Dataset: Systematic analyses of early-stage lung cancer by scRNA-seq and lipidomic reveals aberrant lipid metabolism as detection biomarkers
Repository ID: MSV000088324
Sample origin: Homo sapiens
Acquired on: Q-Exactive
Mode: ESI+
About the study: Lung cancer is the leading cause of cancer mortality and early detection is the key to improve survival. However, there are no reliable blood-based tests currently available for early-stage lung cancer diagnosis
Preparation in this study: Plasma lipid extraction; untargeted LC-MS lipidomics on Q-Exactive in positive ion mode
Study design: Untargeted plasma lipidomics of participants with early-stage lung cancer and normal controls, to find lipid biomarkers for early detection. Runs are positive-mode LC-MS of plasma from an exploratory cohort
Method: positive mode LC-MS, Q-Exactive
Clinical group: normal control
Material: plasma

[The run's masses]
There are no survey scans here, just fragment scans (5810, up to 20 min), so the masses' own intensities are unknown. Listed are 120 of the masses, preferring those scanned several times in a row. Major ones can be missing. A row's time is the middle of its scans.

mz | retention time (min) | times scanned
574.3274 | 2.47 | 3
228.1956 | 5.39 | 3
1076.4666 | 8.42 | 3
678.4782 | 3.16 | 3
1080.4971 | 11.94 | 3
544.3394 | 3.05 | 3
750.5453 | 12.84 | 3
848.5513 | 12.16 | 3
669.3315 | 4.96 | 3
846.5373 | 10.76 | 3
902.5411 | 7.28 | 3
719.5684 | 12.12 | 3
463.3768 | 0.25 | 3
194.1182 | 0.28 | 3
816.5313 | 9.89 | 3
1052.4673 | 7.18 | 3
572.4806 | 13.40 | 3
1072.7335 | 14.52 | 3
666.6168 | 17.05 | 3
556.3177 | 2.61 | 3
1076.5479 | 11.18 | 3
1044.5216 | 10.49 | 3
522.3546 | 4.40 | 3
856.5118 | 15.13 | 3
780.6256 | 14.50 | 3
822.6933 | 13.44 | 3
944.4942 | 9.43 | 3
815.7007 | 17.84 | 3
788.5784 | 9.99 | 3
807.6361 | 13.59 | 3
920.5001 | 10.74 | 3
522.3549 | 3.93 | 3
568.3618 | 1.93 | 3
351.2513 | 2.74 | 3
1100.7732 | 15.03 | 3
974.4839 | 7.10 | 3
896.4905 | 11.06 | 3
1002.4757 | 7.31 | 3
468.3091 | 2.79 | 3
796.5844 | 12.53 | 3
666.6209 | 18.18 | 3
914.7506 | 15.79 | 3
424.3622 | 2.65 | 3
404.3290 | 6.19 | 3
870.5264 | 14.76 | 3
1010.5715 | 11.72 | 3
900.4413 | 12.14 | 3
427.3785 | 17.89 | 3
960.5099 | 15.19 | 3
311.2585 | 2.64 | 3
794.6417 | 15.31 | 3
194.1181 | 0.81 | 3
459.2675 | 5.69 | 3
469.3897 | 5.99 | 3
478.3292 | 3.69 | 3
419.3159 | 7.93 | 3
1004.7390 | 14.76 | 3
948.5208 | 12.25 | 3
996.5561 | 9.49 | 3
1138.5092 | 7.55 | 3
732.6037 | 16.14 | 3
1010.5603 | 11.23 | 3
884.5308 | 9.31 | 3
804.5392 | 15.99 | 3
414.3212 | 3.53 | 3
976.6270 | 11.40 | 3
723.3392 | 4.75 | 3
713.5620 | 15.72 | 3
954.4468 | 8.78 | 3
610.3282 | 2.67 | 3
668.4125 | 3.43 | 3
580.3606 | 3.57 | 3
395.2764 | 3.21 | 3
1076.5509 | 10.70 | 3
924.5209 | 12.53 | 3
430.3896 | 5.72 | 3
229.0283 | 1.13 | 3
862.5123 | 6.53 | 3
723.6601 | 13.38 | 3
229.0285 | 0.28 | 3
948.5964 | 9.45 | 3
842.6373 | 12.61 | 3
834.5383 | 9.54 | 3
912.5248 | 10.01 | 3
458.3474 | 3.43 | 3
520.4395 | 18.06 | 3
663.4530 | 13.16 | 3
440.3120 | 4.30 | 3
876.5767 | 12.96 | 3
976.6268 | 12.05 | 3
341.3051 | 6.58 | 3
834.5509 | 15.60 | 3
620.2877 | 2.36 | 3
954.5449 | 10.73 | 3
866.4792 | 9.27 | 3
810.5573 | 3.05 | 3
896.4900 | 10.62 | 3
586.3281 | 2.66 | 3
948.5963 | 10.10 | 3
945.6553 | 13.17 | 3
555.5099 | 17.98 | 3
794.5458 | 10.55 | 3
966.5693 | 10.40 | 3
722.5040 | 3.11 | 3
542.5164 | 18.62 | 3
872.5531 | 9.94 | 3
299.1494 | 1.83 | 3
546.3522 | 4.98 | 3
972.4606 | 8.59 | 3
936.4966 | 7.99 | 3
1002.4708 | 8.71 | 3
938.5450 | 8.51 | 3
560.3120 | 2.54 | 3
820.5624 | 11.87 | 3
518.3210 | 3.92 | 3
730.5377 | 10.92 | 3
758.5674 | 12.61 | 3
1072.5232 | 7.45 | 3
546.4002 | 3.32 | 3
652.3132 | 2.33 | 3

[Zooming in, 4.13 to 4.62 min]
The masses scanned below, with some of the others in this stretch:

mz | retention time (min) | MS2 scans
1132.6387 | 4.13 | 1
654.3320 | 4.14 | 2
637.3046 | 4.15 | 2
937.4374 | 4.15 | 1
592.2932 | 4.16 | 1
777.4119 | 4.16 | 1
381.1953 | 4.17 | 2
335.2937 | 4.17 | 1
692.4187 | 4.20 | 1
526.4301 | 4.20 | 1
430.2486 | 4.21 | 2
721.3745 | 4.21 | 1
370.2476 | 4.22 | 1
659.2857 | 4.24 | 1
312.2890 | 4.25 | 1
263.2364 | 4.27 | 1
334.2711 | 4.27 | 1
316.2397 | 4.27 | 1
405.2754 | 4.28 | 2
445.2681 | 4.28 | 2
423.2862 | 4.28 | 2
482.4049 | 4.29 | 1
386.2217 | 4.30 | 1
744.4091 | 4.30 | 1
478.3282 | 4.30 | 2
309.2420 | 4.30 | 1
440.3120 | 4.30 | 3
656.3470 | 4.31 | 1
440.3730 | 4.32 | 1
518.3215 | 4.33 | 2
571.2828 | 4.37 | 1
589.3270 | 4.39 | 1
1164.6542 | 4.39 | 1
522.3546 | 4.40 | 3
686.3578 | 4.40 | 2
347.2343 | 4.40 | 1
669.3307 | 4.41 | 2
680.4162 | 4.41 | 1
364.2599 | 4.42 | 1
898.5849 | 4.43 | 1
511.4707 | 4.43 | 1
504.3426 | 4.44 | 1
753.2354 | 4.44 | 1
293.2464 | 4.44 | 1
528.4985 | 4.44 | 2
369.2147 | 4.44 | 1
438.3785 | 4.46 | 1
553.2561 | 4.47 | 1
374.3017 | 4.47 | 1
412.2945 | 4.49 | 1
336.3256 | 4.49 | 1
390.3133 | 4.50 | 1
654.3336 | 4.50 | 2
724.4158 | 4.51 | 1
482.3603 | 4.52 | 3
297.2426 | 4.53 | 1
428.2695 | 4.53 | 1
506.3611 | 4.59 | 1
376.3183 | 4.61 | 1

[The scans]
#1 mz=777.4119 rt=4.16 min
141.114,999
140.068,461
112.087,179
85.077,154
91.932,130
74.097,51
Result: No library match. No confident formula. Fragments with one fitting formula: 141.114 C6H13N4+, 85.077 C4H9N2+, 74.097 C4H12N+.

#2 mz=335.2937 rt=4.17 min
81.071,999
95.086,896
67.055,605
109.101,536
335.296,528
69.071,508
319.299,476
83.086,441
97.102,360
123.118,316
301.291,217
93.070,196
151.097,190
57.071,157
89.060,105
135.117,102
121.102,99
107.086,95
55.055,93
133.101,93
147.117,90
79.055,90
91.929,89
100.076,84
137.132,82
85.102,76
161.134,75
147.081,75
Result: Composition C22H39O2+; not identified further. Estimated probability 1.00.
Fragment ions: m/z 335.296 C22H39O2+ (precursor) | m/z 161.134 C12H17+ | m/z 147.117 C11H15+ | m/z 147.081 C10H11O+ | m/z 137.132 C10H17+ | m/z 135.117 C10H15+ | m/z 133.101 C10H13+ | m/z 123.118 C9H15+ | m/z 121.102 C9H13+ | m/z 109.101 C8H13+ | m/z 107.086 C8H11+ | m/z 97.102 C7H13+ | m/z 95.086 C7H11+ | m/z 93.070 C7H9+ | m/z 85.102 C6H13+ | m/z 83.086 C6H11+ | m/z 81.071 C6H9+ | m/z 79.055 C6H7+ | m/z 69.071 C5H9+ | m/z 67.055 C5H7+ | m/z 57.071 C4H9+ | m/z 55.055 C4H7+

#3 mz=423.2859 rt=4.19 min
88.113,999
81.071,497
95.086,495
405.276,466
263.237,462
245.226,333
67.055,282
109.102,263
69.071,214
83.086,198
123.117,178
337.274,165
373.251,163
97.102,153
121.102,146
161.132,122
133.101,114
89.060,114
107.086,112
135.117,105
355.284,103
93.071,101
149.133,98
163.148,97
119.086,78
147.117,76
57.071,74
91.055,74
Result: Ion C23H39N2O5+; neutral C23H38N2O5, RDBE 6; structure open.
Fragment ions: m/z 405.276 C23H37N2O4+ | m/z 373.251 C22H33N2O3+ | m/z 355.284 C21H39O4+ | m/z 263.237 C18H31O+ | m/z 245.226 C18H29+ | m/z 163.148 C12H19+ | m/z 161.132 C12H17+ | m/z 149.133 C11H17+ | m/z 147.117 C11H15+ | m/z 135.117 C10H15+ | m/z 133.101 C10H13+ | m/z 123.117 C9H15+ | m/z 121.102 C9H13+ | m/z 119.086 C9H11+ | m/z 109.102 C8H13+ | m/z 107.086 C8H11+ | m/z 97.102 C7H13+ | m/z 95.086 C7H11+ | m/z 93.071 C7H9+ | m/z 91.055 C7H7+ | m/z 88.113 C5H14N+ | m/z 83.086 C6H11+ | m/z 81.071 C6H9+ | m/z 69.071 C5H9+ | m/z 67.055 C5H7+ | m/z 57.071 C4H9+

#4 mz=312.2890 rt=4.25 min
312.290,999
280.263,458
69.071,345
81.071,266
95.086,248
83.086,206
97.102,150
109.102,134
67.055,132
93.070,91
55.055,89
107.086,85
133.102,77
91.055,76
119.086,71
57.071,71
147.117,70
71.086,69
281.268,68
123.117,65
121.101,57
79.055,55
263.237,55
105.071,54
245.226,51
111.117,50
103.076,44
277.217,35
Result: Composition C19H38NO2+; not identified further. Estimated probability 0.99.
Fragment ions: m/z 312.290 C19H38NO2+ (precursor) | m/z 280.263 C18H34NO+ | m/z 263.237 C18H31O+ | m/z 245.226 C18H29+ | m/z 147.117 C11H15+ | m/z 133.102 C10H13+ | m/z 123.117 C9H15+ | m/z 121.101 C9H13+ | m/z 119.086 C9H11+ | m/z 111.117 C8H15+ | m/z 109.102 C8H13+ | m/z 107.086 C8H11+ | m/z 105.071 C8H9+ | m/z 103.076 C5H11O2+ | m/z 97.102 C7H13+ | m/z 95.086 C7H11+ | m/z 93.070 C7H9+ | m/z 91.055 C7H7+ | m/z 83.086 C6H11+ | m/z 81.071 C6H9+ | m/z 79.055 C6H7+ | m/z 71.086 C5H11+ | m/z 69.071 C5H9+ | m/z 67.055 C5H7+ | m/z 57.071 C4H9+ | m/z 55.055 C4H7+

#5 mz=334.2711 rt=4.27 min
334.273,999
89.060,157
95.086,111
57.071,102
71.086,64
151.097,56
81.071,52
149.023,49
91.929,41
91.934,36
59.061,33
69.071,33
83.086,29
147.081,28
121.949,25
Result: Composition C19H37NNaO2+; not identified further. This ion alone may not settle the call. Estimated probability 0.94.
Fragment ions: m/z 334.273 C19H37NNaO2+ (precursor) | m/z 95.086 C7H11+ | m/z 83.086 C6H11+ | m/z 81.071 C6H9+ | m/z 71.086 C5H11+ | m/z 69.071 C5H9+ | m/z 57.071 C4H9+

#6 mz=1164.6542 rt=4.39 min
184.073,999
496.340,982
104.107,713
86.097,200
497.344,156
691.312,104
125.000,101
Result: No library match. No confident formula. Fragments with one fitting formula: 104.107 C5H14NO+, 86.097 C5H12N+.

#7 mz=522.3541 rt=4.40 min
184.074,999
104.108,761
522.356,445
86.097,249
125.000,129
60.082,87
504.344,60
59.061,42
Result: Lipid: LPC 18:1 (C26H52NO7P, [M+H]+).
Fragment ions: m/z 522.356 C26H53NO7P+ (precursor) | m/z 504.344 C26H51NO6P+ | m/z 125.000 C2H6O4P+ | m/z 104.108 C5H14NO+ | m/z 86.097 C5H12N+ | m/z 60.082 C3H10N+

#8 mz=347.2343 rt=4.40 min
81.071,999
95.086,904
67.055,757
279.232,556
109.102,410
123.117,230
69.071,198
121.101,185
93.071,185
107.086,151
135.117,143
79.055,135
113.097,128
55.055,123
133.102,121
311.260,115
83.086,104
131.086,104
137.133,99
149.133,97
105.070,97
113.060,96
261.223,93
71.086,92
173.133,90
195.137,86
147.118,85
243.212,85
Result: Ion C19H36ClO3+, likely [M+H]+ of C19H35ClO3; structure open. This ion alone may not settle the call. Estimated probability 0.85.
Fragment ions: m/z 311.260 C19H35O3+ | m/z 279.232 C18H31O2+ | m/z 261.223 C18H29O+ | m/z 243.212 C18H27+ | m/z 173.133 C13H17+ | m/z 149.133 C11H17+ | m/z 147.118 C11H15+ | m/z 137.133 C10H17+ | m/z 135.117 C10H15+ | m/z 133.102 C10H13+ | m/z 131.086 C10H11+ | m/z 123.117 C9H15+ | m/z 121.101 C9H13+ | m/z 113.097 C7H13O+ | m/z 113.060 C6H9O2+ | m/z 109.102 C8H13+ | m/z 107.086 C8H11+ | m/z 105.070 C8H9+ | m/z 95.086 C7H11+ | m/z 93.071 C7H9+ | m/z 83.086 C6H11+ | m/z 81.071 C6H9+ | m/z 79.055 C6H7+ | m/z 71.086 C5H11+ | m/z 69.071 C5H9+ | m/z 67.055 C5H7+ | m/z 55.055 C4H7+

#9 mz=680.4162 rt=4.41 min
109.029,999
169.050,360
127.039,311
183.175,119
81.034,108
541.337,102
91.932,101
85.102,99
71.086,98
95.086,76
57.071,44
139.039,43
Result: Ion C33H62NO13+, likely [M+NH4]+ of C33H58O13; structure open. Estimated probability 0.95.
Candidates for C33H58O13 [M+NH4]+, with the chance of each: CCCCCCCCCCCC(=O)OC1C(OCC(O)C(O)CO)OC(COC(C)=O)C(OC(C)=O)C1OC(=O)CCCCCC (in silico) (13%) | Ustilipid E1, CCCCCCCCCCCCCCCC(=O)OC1C(OC(C)=O)C(COC(C)=O)OC(OCC(O)C(O)CO)C1OC(=O)CC (3%) | none of these (84%)
Fragment ions: m/z 183.175 C12H23O+ | m/z 169.050 C8H9O4+ | m/z 139.039 C7H7O3+ | m/z 127.039 C6H7O3+ | m/z 109.029 C6H5O2+ | m/z 95.086 C7H11+ | m/z 85.102 C6H13+ | m/z 81.034 C5H5O+ | m/z 71.086 C5H11+ | m/z 57.071 C4H9+

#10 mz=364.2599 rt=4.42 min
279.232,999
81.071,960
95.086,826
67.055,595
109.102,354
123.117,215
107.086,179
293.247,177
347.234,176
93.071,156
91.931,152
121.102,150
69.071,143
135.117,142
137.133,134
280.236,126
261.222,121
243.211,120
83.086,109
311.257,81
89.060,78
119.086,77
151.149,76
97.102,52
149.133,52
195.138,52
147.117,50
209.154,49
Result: Elutes with scan 8, and the two masses fit one molecule, C19H35ClO3, as [M+H]+ there and [M+NH4]+ here. That would make the ion C19H39ClNO3+.
Fragment ions: m/z 347.234 C19H36ClO3+ | m/z 195.138 C12H19O2+ | m/z 151.149 C11H19+ | m/z 149.133 C11H17+ | m/z 147.117 C11H15+ | m/z 137.133 C10H17+ | m/z 135.117 C10H15+ | m/z 123.117 C9H15+ | m/z 121.102 C9H13+ | m/z 119.086 C9H11+ | m/z 109.102 C8H13+ | m/z 107.086 C8H11+ | m/z 97.102 C7H13+ | m/z 95.086 C7H11+ | m/z 93.071 C7H9+ | m/z 83.086 C6H11+ | m/z 81.071 C6H9+ | m/z 69.071 C5H9+ | m/z 67.055 C5H7+

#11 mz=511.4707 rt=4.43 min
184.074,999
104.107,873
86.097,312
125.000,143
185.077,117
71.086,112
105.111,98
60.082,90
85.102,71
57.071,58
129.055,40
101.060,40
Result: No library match. No confident formula. Fragments with one fitting formula: 104.107 C5H14NO+, 86.097 C5H12N+, 85.102 C6H13+, 71.086 C5H11+, 60.082 C3H10N+, 57.071 C4H9+.

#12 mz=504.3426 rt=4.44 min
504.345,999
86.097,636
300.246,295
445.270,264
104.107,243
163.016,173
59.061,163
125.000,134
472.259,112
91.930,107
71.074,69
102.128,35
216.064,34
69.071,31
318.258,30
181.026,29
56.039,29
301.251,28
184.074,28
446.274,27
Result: Appears at about the same time as scan 7, and together they fit one molecule, C26H52NO7P, as [M+H]+ there and [M+H-H2O]+ here. Without that clue: Tentatively the lipid LPC O-16:0 (C24H52NO6P, [M+Na]+). Estimated probability 0.67.
Fragment ions: m/z 504.345 C24H52NNaO6P+ (precursor) | m/z 445.270 C21H43NaO6P+ | m/z 104.107 C5H14NO+ | m/z 102.128 C6H16N+ | m/z 86.097 C5H12N+ | m/z 69.071 C5H9+

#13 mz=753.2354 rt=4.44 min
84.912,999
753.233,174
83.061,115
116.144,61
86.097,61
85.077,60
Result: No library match. No confident formula. Fragments with one fitting formula: 116.144 C7H18N+, 86.097 C5H12N+, 85.077 C4H9N2+, 83.061 C4H7N2+.

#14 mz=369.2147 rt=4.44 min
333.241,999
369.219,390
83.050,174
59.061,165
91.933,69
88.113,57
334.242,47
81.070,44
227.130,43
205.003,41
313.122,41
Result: Appears at about the same time as scan 8, and the two masses fit one molecule, C19H35ClO3, as [M+H]+ there and [M+Na]+ here. That would make the ion C19H35ClNaO3+.
Fragment ions: m/z 369.219 C19H35ClNaO3+ (precursor) | m/z 333.241 C19H34NaO3+ | m/z 83.050 C5H7O+ | m/z 81.070 C6H9+

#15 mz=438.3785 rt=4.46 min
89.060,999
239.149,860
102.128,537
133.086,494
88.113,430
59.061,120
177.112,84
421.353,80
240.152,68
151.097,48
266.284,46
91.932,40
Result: Best ion formula, uncertain: C23H52NO6+. Estimated probability 0.76.
Fragment ions: m/z 421.353 C23H49O6+ | m/z 239.149 C10H23O6+ | m/z 151.097 C6H15O4+

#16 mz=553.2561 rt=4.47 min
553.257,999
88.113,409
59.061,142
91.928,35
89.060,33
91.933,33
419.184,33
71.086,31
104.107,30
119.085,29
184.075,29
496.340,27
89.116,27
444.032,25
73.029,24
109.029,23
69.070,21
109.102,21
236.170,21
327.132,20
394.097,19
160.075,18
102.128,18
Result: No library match. No confident formula. Fragments with one fitting formula: 119.085 C9H11+, 109.102 C8H13+, 104.107 C5H14NO+, 89.060 C4H9O2+, 88.113 C5H14N+, 73.029 C3H5O2+, 71.086 C5H11+, 69.070 C5H9+, 59.061 C2H7N2+.

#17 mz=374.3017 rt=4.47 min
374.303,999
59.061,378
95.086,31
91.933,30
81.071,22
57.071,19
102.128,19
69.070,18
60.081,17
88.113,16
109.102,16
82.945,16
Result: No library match. Tentative formulas, best first: C19H40N3O4+, score 0.11. Fragments with one fitting formula: 95.086 C7H11+, 81.071 C6H9+, 59.061 C2H7N2+, 57.071 C4H9+.

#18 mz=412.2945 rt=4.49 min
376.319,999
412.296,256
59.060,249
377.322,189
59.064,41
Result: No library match. No confident formula. Losses from the precursor: HCl to 376.319. Fragments with one fitting formula: 59.060 C2H7N2+.

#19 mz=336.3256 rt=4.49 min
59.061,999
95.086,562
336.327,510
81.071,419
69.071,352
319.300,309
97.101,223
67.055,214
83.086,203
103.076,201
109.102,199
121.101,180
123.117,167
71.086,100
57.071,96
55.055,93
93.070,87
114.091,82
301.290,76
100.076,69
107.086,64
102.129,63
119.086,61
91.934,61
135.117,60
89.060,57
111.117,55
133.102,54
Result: Composition C22H42NO+; not identified further. This scan alone may not settle the call. Estimated probability 0.97.
Fragment ions: m/z 336.327 C22H42NO+ (precursor) | m/z 319.300 C22H39O+ | m/z 301.290 C22H37+ | m/z 135.117 C10H15+ | m/z 133.102 C10H13+ | m/z 123.117 C9H15+ | m/z 121.101 C9H13+ | m/z 119.086 C9H11+ | m/z 114.091 C6H12NO+ | m/z 111.117 C8H15+ | m/z 109.102 C8H13+ | m/z 107.086 C8H11+ | m/z 102.129 C6H16N+ | m/z 100.076 C5H10NO+ | m/z 97.101 C7H13+ | m/z 95.086 C7H11+ | m/z 93.070 C7H9+ | m/z 83.086 C6H11+ | m/z 81.071 C6H9+ | m/z 71.086 C5H11+ | m/z 69.071 C5H9+ | m/z 67.055 C5H7+ | m/z 57.071 C4H9+ | m/z 55.055 C4H7+

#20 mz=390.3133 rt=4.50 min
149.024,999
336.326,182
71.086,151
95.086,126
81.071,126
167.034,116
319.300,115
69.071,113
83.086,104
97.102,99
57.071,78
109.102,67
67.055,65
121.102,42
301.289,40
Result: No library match. Tentative formulas, best first: C21H45NO3P+, score 0.45. Fragments with one fitting formula: 109.102 C8H13+, 97.102 C7H13+, 95.086 C7H11+, 83.086 C6H11+, 81.071 C6H9+, 71.086 C5H11+, 69.071 C5H9+, 67.055 C5H7+, 57.071 C4H9+.

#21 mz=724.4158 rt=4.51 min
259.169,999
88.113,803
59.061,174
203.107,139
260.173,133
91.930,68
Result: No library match. No confident formula. Fragments with one fitting formula: 88.113 C5H14N+, 59.061 C2H7N2+.

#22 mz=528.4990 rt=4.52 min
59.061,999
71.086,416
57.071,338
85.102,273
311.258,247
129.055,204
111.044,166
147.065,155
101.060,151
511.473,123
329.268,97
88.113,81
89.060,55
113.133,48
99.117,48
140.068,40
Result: Ion C32H66NO4+, likely [M+NH4]+ of C32H62O4; structure open. Estimated probability 0.90.
Candidates for C32H62O4 [M+NH4]+, with the chance of each: bis(11-methyldodecyl) hexanedioate, CC(C)CCCCCCCCCCOC(=O)CCCCC(=O)OCCCCCCCCCCC(C)C (16%) | ditridecyl hexanedioate, CCCCCCCCCCCCCOC(=O)CCCCC(=O)OCCCCCCCCCCCCC (12%) | none of these (72%)
Fragment ions: m/z 511.473 C32H63O4+ | m/z 329.268 C19H37O4+ | m/z 147.065 C6H11O4+ | m/z 129.055 C6H9O3+ | m/z 113.133 C8H17+ | m/z 111.044 C6H7O2+ | m/z 101.060 C5H9O2+ | m/z 99.117 C7H15+ | m/z 85.102 C6H13+ | m/z 71.086 C5H11+ | m/z 57.071 C4H9+

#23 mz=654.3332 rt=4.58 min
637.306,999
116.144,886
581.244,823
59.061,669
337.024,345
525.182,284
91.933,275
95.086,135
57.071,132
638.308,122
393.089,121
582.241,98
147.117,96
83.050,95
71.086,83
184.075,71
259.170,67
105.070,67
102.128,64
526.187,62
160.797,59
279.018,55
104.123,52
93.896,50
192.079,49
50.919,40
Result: Best ion formula, uncertain: C33H54NO8P2+. This scan alone may not settle the call. Estimated probability 0.79.
Fragment ions: m/z 637.306 C33H51O8P2+ | m/z 582.241 C28H42NO8P2+ | m/z 581.244 C29H43O8P2+ | m/z 525.182 C25H35O8P2+ | m/z 393.089 C15H23O8P2+ | m/z 337.024 C11H15O8P2+ | m/z 279.018 C9H13O6P2+ | m/z 259.170 C17H23O2+ | m/z 192.079 C7H15NO3P+ | m/z 147.117 C11H15+ | m/z 105.070 C8H9+ | m/z 95.086 C7H11+ | m/z 83.050 C5H7O+ | m/z 71.086 C5H11+ | m/z 57.071 C4H9+

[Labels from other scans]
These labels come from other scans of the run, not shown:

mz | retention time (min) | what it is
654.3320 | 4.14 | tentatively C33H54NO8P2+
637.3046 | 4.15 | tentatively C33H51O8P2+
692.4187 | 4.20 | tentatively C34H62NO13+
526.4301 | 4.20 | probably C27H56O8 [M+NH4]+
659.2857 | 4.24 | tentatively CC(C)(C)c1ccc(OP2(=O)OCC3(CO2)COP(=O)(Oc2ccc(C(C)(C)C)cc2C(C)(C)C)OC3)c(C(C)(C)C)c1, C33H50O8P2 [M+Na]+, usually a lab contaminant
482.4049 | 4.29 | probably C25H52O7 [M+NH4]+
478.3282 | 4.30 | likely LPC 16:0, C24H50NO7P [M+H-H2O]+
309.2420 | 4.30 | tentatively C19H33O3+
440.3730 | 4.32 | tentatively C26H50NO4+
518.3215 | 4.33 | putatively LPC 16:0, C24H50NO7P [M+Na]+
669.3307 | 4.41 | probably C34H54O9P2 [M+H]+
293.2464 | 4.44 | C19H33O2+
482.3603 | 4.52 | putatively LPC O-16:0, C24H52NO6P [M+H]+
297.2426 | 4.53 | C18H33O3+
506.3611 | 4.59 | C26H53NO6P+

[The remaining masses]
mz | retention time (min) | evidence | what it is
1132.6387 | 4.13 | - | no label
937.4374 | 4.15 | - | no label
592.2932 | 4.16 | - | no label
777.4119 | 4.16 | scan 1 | no label
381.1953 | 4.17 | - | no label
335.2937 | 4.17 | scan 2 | C22H39O2+
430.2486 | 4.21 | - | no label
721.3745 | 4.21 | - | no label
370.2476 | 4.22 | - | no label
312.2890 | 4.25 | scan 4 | C19H38NO2+
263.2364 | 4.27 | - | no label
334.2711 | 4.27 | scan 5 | probably C19H37NNaO2+
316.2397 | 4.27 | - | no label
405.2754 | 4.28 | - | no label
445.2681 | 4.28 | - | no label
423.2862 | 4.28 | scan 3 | C23H39N2O5+
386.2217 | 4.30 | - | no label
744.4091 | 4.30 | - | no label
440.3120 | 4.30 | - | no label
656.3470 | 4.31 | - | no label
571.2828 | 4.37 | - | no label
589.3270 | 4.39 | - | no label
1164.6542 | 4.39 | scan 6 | no label
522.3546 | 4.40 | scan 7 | LPC 18:1, C26H52NO7P [M+H]+
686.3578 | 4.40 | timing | probably [M+NH4]+ of the molecule that gives 669.3307 (C34H54O9P2)
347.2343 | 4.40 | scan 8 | probably C19H35ClO3 [M+H]+
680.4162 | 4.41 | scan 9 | probably C33H58O13 [M+NH4]+
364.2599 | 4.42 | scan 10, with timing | probably [M+NH4]+ of the molecule that gives 347.2343 (C19H35ClO3)
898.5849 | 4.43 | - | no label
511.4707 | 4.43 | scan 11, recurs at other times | no label (perhaps background, or a peak's tail)
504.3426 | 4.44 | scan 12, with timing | tentatively LPC O-16:0, C24H52NO6P [M+Na]+, though it may just be [M+H-H2O]+ of the molecule that gives 522.3546 (LPC 18:1)
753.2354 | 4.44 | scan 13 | no label
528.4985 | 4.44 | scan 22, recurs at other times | probably C32H62O4 [M+NH4]+ (perhaps background, or a peak's tail)
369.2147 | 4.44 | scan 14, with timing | probably [M+Na]+ of the molecule that gives 347.2343 (C19H35ClO3)
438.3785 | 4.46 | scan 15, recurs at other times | tentatively C23H52NO6+ (perhaps background, or a peak's tail)
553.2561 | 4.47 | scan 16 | no label
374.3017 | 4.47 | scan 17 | no label
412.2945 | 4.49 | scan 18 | no label
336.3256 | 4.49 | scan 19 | probably C22H42NO+
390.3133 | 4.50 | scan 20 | no label
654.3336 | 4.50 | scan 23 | tentatively C33H54NO8P2+
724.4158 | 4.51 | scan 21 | no label
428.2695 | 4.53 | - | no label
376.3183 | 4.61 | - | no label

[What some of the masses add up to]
- At 4.40 min, 3 masses probably come from one molecule, C19H35ClO3: 347.2343 [M+H]+, 369.2147 [M+Na]+ and 364.2599 [M+NH4]+.
- At 4.41 min, 2 masses probably come from one molecule, C34H54O9P2: 669.3307 [M+H]+ and 686.3578 [M+NH4]+.